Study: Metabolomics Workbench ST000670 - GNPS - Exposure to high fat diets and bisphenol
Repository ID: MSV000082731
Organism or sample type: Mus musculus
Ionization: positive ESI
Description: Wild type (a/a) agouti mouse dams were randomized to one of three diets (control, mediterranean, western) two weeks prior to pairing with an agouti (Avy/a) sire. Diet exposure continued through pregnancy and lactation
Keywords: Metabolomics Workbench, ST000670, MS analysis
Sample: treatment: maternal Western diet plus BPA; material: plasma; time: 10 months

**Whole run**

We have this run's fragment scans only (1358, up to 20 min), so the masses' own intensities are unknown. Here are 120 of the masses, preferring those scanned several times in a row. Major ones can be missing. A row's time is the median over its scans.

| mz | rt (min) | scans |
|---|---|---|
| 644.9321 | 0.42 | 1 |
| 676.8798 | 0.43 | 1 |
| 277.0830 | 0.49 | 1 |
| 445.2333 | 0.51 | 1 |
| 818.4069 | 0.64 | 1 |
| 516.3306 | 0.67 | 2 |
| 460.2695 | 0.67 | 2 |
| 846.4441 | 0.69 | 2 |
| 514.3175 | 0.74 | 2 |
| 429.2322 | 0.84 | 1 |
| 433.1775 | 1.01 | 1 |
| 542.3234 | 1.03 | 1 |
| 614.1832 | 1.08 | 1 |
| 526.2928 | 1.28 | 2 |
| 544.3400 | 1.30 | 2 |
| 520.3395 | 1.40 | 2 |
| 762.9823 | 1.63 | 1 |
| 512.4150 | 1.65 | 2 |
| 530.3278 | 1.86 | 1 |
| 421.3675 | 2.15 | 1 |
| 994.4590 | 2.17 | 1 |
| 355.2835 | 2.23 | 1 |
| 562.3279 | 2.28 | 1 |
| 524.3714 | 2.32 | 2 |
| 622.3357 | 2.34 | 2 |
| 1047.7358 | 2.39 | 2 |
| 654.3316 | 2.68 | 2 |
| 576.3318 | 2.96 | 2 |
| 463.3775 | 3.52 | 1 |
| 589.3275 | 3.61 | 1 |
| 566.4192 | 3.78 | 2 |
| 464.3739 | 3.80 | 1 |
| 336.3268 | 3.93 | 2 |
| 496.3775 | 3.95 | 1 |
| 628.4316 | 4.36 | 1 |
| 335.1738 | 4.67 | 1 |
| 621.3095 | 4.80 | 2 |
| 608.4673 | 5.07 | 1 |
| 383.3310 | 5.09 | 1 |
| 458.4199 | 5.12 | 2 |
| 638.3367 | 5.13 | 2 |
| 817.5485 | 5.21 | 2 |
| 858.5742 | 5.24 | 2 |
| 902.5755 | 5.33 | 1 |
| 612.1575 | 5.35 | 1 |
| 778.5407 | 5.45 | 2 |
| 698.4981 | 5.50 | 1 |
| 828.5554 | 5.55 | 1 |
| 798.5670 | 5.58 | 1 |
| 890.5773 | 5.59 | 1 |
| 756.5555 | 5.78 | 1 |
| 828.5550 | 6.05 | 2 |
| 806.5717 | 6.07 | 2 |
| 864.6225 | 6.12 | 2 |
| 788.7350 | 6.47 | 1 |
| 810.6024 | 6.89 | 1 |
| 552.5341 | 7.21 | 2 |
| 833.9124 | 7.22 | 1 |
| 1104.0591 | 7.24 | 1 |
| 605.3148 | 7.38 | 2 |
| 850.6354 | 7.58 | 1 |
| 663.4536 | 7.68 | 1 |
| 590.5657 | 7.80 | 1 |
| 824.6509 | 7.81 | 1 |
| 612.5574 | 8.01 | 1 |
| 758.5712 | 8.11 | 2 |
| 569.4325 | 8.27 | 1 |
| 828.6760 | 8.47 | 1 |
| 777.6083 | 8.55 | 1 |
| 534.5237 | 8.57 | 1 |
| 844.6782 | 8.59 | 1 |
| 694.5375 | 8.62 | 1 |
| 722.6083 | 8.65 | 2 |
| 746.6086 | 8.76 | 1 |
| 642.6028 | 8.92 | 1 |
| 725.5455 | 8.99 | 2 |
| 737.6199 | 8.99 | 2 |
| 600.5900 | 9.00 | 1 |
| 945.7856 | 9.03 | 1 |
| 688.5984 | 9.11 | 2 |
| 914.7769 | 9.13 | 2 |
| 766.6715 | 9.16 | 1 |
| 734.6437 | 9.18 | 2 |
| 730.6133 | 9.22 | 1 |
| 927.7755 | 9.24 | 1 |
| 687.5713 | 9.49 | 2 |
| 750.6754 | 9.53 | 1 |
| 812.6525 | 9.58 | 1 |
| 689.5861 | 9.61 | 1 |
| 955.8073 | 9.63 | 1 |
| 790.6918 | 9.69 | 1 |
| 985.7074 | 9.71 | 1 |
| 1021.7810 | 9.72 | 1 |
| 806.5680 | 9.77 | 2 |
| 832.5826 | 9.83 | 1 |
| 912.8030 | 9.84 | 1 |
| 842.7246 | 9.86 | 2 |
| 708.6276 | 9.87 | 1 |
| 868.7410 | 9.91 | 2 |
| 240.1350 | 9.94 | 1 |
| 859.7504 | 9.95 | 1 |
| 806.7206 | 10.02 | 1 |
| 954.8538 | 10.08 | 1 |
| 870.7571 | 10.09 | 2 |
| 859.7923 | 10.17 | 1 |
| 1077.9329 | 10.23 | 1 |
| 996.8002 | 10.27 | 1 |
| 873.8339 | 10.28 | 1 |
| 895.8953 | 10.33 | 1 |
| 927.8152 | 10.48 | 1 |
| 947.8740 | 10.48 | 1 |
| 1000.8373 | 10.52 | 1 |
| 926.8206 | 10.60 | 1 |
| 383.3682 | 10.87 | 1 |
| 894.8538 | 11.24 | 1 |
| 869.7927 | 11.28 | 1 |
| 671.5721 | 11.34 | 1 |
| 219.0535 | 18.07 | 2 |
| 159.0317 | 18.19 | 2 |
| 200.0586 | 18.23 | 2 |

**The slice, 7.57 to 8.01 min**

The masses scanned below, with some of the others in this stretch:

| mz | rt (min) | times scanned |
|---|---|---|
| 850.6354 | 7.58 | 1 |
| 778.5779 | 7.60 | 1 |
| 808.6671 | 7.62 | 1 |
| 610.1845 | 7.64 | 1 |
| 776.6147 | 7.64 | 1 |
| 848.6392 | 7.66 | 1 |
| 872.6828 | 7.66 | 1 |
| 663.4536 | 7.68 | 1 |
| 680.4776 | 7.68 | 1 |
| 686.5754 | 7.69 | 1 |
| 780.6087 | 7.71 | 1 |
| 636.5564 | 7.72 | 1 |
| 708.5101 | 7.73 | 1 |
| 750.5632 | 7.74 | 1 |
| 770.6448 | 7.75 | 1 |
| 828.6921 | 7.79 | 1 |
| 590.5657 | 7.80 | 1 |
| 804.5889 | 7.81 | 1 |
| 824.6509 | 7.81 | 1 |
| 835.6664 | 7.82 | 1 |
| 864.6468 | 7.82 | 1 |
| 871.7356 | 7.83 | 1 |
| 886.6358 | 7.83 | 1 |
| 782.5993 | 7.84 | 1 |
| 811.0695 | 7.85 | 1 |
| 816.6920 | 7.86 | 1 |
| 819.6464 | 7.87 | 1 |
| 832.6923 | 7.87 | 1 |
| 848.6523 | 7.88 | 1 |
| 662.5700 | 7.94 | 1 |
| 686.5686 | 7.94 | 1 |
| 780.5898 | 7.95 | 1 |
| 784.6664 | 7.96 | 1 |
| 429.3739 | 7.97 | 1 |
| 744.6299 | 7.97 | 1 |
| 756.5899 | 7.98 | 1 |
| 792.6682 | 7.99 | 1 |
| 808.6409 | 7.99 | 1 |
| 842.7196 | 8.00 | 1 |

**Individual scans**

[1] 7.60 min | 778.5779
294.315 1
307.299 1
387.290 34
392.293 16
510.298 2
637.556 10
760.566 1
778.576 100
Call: The ion is C45H81NO7P+. (p = 1.00). Class: Glycerophospholipids.
Peak assignments: 387.290: C25H39O3+ | 510.298: C27H45NO6P+ | 637.556: C43H73O3+ | 778.576: C45H81NO7P+ (precursor)

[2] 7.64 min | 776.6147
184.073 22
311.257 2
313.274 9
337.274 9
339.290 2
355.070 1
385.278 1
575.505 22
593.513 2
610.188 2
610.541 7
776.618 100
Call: [M+H]+ of PC 35:0, C43H86NO8P (rule-based lipid annotation).
Peak assignments: 184.073: C5H15NO4P+ | 311.257: C19H35O3+ | 313.274: C19H37O3+ | 337.274: C21H37O3+ | 339.290: C21H39O3+ | 593.513: C37H69O5+ | 610.541: C37H72NO5+ | 776.618: C43H87NO8P+ (precursor)

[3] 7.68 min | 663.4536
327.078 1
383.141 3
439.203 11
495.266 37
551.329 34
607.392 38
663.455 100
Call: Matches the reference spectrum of Tris(2,4-di-tert-butylphenyl)phosphate. Formula C42H63O4P, ion [M+H]+, structure CC(C)(C)c1ccc(OP(=O)(Oc2ccc(C(C)(C)C)cc2C(C)(C)C)Oc2ccc(C(C)(C)C)cc2C(C)(C)C)c(C(C)(C)C)c1. (Organic phosphoric acids and derivatives).
Peak assignments: 383.141: C22H24O4P+ | 439.203: C26H32O4P+ | 495.266: C30H40O4P+ | 551.329: C34H48O4P+ | 607.392: C38H56O4P+ loss of C4H8 | 663.455: C42H64O4P+ (precursor)

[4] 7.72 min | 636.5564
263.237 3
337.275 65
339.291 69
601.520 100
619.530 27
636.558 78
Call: Fragments are those of a diacylglycerol. Mass fits DG 18:1_18:2, C39H70O5, as [M+NH4]+.
Peak assignments: 337.275: C21H37O3+ | 339.291: C21H39O3+ | 601.520: C39H69O4+ loss of H2O + NH3 | 619.530: C39H71O5+ loss of NH3 | 636.558: C39H74NO5+ (precursor)

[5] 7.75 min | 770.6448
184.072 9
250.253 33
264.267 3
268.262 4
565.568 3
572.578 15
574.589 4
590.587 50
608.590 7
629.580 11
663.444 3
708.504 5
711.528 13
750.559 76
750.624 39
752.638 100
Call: Ion C45H88NO8+, likely [M+H]+ of C45H87NO8; structure open. (p = 0.98). Class: Sphingolipids.
Peak assignments: 250.253: C17H32N+ | 572.578: C39H74NO+ | 590.587: C39H76NO2+ | 752.638: C45H86NO7+ loss of H2O

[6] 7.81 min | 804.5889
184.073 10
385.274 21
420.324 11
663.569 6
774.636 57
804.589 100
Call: The ion is C47H83NO7P+. A better scan would help confirm this.

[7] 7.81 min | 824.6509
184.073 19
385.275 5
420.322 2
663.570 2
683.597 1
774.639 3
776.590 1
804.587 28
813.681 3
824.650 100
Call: ether phosphatidylcholine; PC O-40:4; C48H90NO7P; [M+H]+.
Peak assignments: 184.073: C5H15NO4P+ | 420.322: C22H47NO4P+ | 683.597: C45H79O4+ | 774.639: C44H89NO7P+ loss of C4H2 | 776.590: C46H83NO6P+ | 824.650: C48H91NO7P+ (precursor)

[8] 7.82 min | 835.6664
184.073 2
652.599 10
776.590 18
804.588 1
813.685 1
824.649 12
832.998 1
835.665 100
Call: Ion C47H93N2NaO6P+, likely [M+Na]+ of C47H93N2O6P; structure open. (p = 0.94). Class: Sphingolipids.
Peak assignments: 776.590: C44H84NNaO6P+ loss of C3H9N | 835.665: C47H93N2NaO6P+ (precursor)

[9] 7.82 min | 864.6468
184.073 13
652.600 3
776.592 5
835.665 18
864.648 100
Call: phosphatidylcholine; PC 42:5; C50H90NO8P; [M+H]+.
Peak assignments: 184.073: C5H15NO4P+ | 776.592: C46H83NO6P+ loss of C4H8O2 | 864.648: C50H91NO8P+ (precursor)

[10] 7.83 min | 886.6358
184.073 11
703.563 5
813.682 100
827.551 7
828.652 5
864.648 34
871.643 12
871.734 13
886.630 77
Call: Elutes with scan 9, and together they fit one molecule, C50H90NO8P, as [M+H]+ there and [M+Na]+ here. So this ion is probably C50H90NNaO8P+.

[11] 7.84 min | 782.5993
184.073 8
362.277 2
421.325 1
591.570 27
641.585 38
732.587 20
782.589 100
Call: Tentative composition C45H83NO7P+. What was isolated is the M+2 isotope of that ion. (p = 0.60)

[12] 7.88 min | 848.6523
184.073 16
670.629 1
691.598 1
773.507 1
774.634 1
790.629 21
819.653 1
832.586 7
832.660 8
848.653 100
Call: [M+H]+ of PC O-42:6, C50H90NO7P (rule-based lipid annotation).
Peak assignments: 184.073: C5H15NO4P+ | 848.653: C50H91NO7P+ (precursor)

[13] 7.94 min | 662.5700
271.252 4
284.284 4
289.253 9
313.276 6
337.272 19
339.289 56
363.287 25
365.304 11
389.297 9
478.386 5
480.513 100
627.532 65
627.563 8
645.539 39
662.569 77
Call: The ion is C41H76NO5+. (p = 0.95). Class: Glycerolipids.
Peak assignments: 289.253: C20H33O+ | 313.276: C19H37O3+ | 337.272: C21H37O3+ | 339.289: C21H39O3+ | 363.287: C23H39O3+ | 365.304: C23H41O3+ | 478.386: C29H52NO4+ | 480.513: C32H66NO+ | 627.532: C41H71O4+ loss of H2O + NH3 | 662.569: C41H76NO5+ (precursor)

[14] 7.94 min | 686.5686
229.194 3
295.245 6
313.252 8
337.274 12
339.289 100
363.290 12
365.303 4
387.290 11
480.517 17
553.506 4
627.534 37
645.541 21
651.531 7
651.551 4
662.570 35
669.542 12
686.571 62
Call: Tentative composition C43H76NO5+.
Peak assignments: 295.245: C22H31+ | 313.252: C22H33O+ | 337.274: C21H37O3+ | 339.289: C21H39O3+ | 363.290: C23H39O3+ | 387.290: C25H39O3+ | 480.517: C32H66NO+ | 627.534: C41H71O4+ loss of C2H5NO | 645.541: C41H73O5+ loss of C2H3N | 651.531: C43H71O4+ loss of H2O + NH3 | 669.542: C43H73O5+ loss of NH3 | 686.571: C43H76NO5+ (precursor)

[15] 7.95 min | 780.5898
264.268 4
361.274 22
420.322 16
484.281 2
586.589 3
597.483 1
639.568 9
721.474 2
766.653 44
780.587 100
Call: The ion is C45H83NO7P+. (p = 0.90). Class: Glycerophospholipids.
Peak assignments: 264.268: C18H34N+ | 361.274: C23H37O3+ | 420.322: C22H47NO4P+ | 484.281: C25H43NO6P+ | 586.589: C40H76NO+ | 639.568: C43H75O3+ | 780.587: C45H83NO7P+ (precursor)

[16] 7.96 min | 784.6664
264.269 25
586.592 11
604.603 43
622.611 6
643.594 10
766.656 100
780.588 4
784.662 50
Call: Ion C46H90NO8+, likely [M+H]+ of C46H89NO8; structure open. (p = 1.00). Class: Sphingolipids.
Peak assignments: 264.269: C18H34N+ | 586.592: C40H76NO+ | 604.603: C40H78NO2+ | 622.611: C40H80NO3+ | 766.656: C46H88NO7+ loss of H2O | 784.662: C46H90NO8+ (precursor)

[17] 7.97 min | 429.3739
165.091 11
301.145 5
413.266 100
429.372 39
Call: Tentative composition C29H49O2+. A better scan would help confirm this. Much of the strong signal is not assigned to this ion.

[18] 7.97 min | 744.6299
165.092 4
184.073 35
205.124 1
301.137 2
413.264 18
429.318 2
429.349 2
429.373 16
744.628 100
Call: Tentative composition C43H87NO6P+. A better scan would help confirm this. (p = 0.71).
Peak assignments: 165.092: C10H13O2+ | 184.073: C5H15NO4P+ | 205.124: C13H17O2+ | 429.349: C25H50O3P+ | 744.628: C43H87NO6P+ (precursor)

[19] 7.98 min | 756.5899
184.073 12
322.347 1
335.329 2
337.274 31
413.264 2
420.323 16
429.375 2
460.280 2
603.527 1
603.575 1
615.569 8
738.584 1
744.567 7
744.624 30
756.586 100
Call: The ion is C43H83NO7P+. (p = 0.99). Class: Glycerophospholipids.
Peak assignments: 184.073: C5H15NO4P+ | 322.347: C22H44N+ | 335.329: C23H43O+ | 337.274: C21H37O3+ | 420.323: C22H47NO4P+ | 429.375: C29H49O2+ | 460.280: C23H43NO6P+ | 615.569: C41H75O3+ | 738.584: C43H81NO6P+ loss of H2O | 756.586: C43H83NO7P+ (precursor)

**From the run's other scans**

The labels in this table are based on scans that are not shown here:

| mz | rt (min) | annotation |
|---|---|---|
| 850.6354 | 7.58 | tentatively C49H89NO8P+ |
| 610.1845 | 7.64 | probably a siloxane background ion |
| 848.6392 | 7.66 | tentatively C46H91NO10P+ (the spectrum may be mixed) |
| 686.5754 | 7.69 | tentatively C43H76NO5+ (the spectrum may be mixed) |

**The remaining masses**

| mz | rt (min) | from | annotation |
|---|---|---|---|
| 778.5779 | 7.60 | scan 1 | C45H81NO7P+ |
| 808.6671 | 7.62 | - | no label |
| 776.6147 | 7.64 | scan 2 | PC 35:0, C43H86NO8P [M+H]+ |
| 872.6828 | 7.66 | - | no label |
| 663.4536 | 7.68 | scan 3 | putatively Tris(2,4-di-tert-butylphenyl)phosphate, C42H63O4P [M+H]+, usually a lab contaminant |
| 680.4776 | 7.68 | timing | probably [M+NH4]+ of the molecule that gives 663.4536 (putatively Tris(2,4-di-tert-butylphenyl)phosphate), usually a lab contaminant |
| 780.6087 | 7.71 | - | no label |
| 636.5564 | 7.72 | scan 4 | DG 18:1_18:2, C39H70O5 [M+NH4]+ |
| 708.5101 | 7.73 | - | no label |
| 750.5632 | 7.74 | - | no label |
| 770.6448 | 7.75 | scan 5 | probably C45H87NO8 [M+H]+ |
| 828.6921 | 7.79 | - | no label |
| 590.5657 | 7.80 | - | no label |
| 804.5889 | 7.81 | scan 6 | probably C47H83NO7P+ |
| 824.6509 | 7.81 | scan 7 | PC O-40:4, C48H90NO7P [M+H]+ |
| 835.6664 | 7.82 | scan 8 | probably C47H93N2O6P [M+Na]+ |
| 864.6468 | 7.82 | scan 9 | PC 42:5, C50H90NO8P [M+H]+ |
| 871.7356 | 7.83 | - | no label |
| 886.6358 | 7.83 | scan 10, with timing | probably [M+Na]+ of the molecule that gives 864.6468 (PC 42:5) |
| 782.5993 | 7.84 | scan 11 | perhaps an isotope peak of C45H83NO7P+ |
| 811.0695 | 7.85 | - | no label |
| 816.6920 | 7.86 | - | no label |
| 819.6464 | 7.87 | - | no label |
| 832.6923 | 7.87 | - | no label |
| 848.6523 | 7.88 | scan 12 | PC O-42:6, C50H90NO7P [M+H]+ |
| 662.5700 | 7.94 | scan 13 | C41H76NO5+ |
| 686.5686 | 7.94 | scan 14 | tentatively C43H76NO5+ |
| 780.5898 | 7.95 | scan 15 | C45H83NO7P+ |
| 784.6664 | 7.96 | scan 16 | probably C46H89NO8 [M+H]+ |
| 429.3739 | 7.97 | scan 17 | tentatively C29H49O2+ (the spectrum may be mixed) |
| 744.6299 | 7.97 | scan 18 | tentatively C43H87NO6P+ |
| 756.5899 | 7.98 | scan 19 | C43H83NO7P+ |
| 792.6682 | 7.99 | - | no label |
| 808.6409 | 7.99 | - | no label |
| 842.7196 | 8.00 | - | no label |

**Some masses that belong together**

- At 7.68 min, 2 masses probably come from one molecule, putatively Tris(2,4-di-tert-butylphenyl)phosphate (C42H63O4P), usually a lab contaminant: 663.4536 [M+H]+ and 680.4776 [M+NH4]+.
- At 7.82 min, 2 masses probably come from one molecule, PC 42:5 (C50H90NO8P): 864.6468 [M+H]+ and 886.6358 [M+Na]+.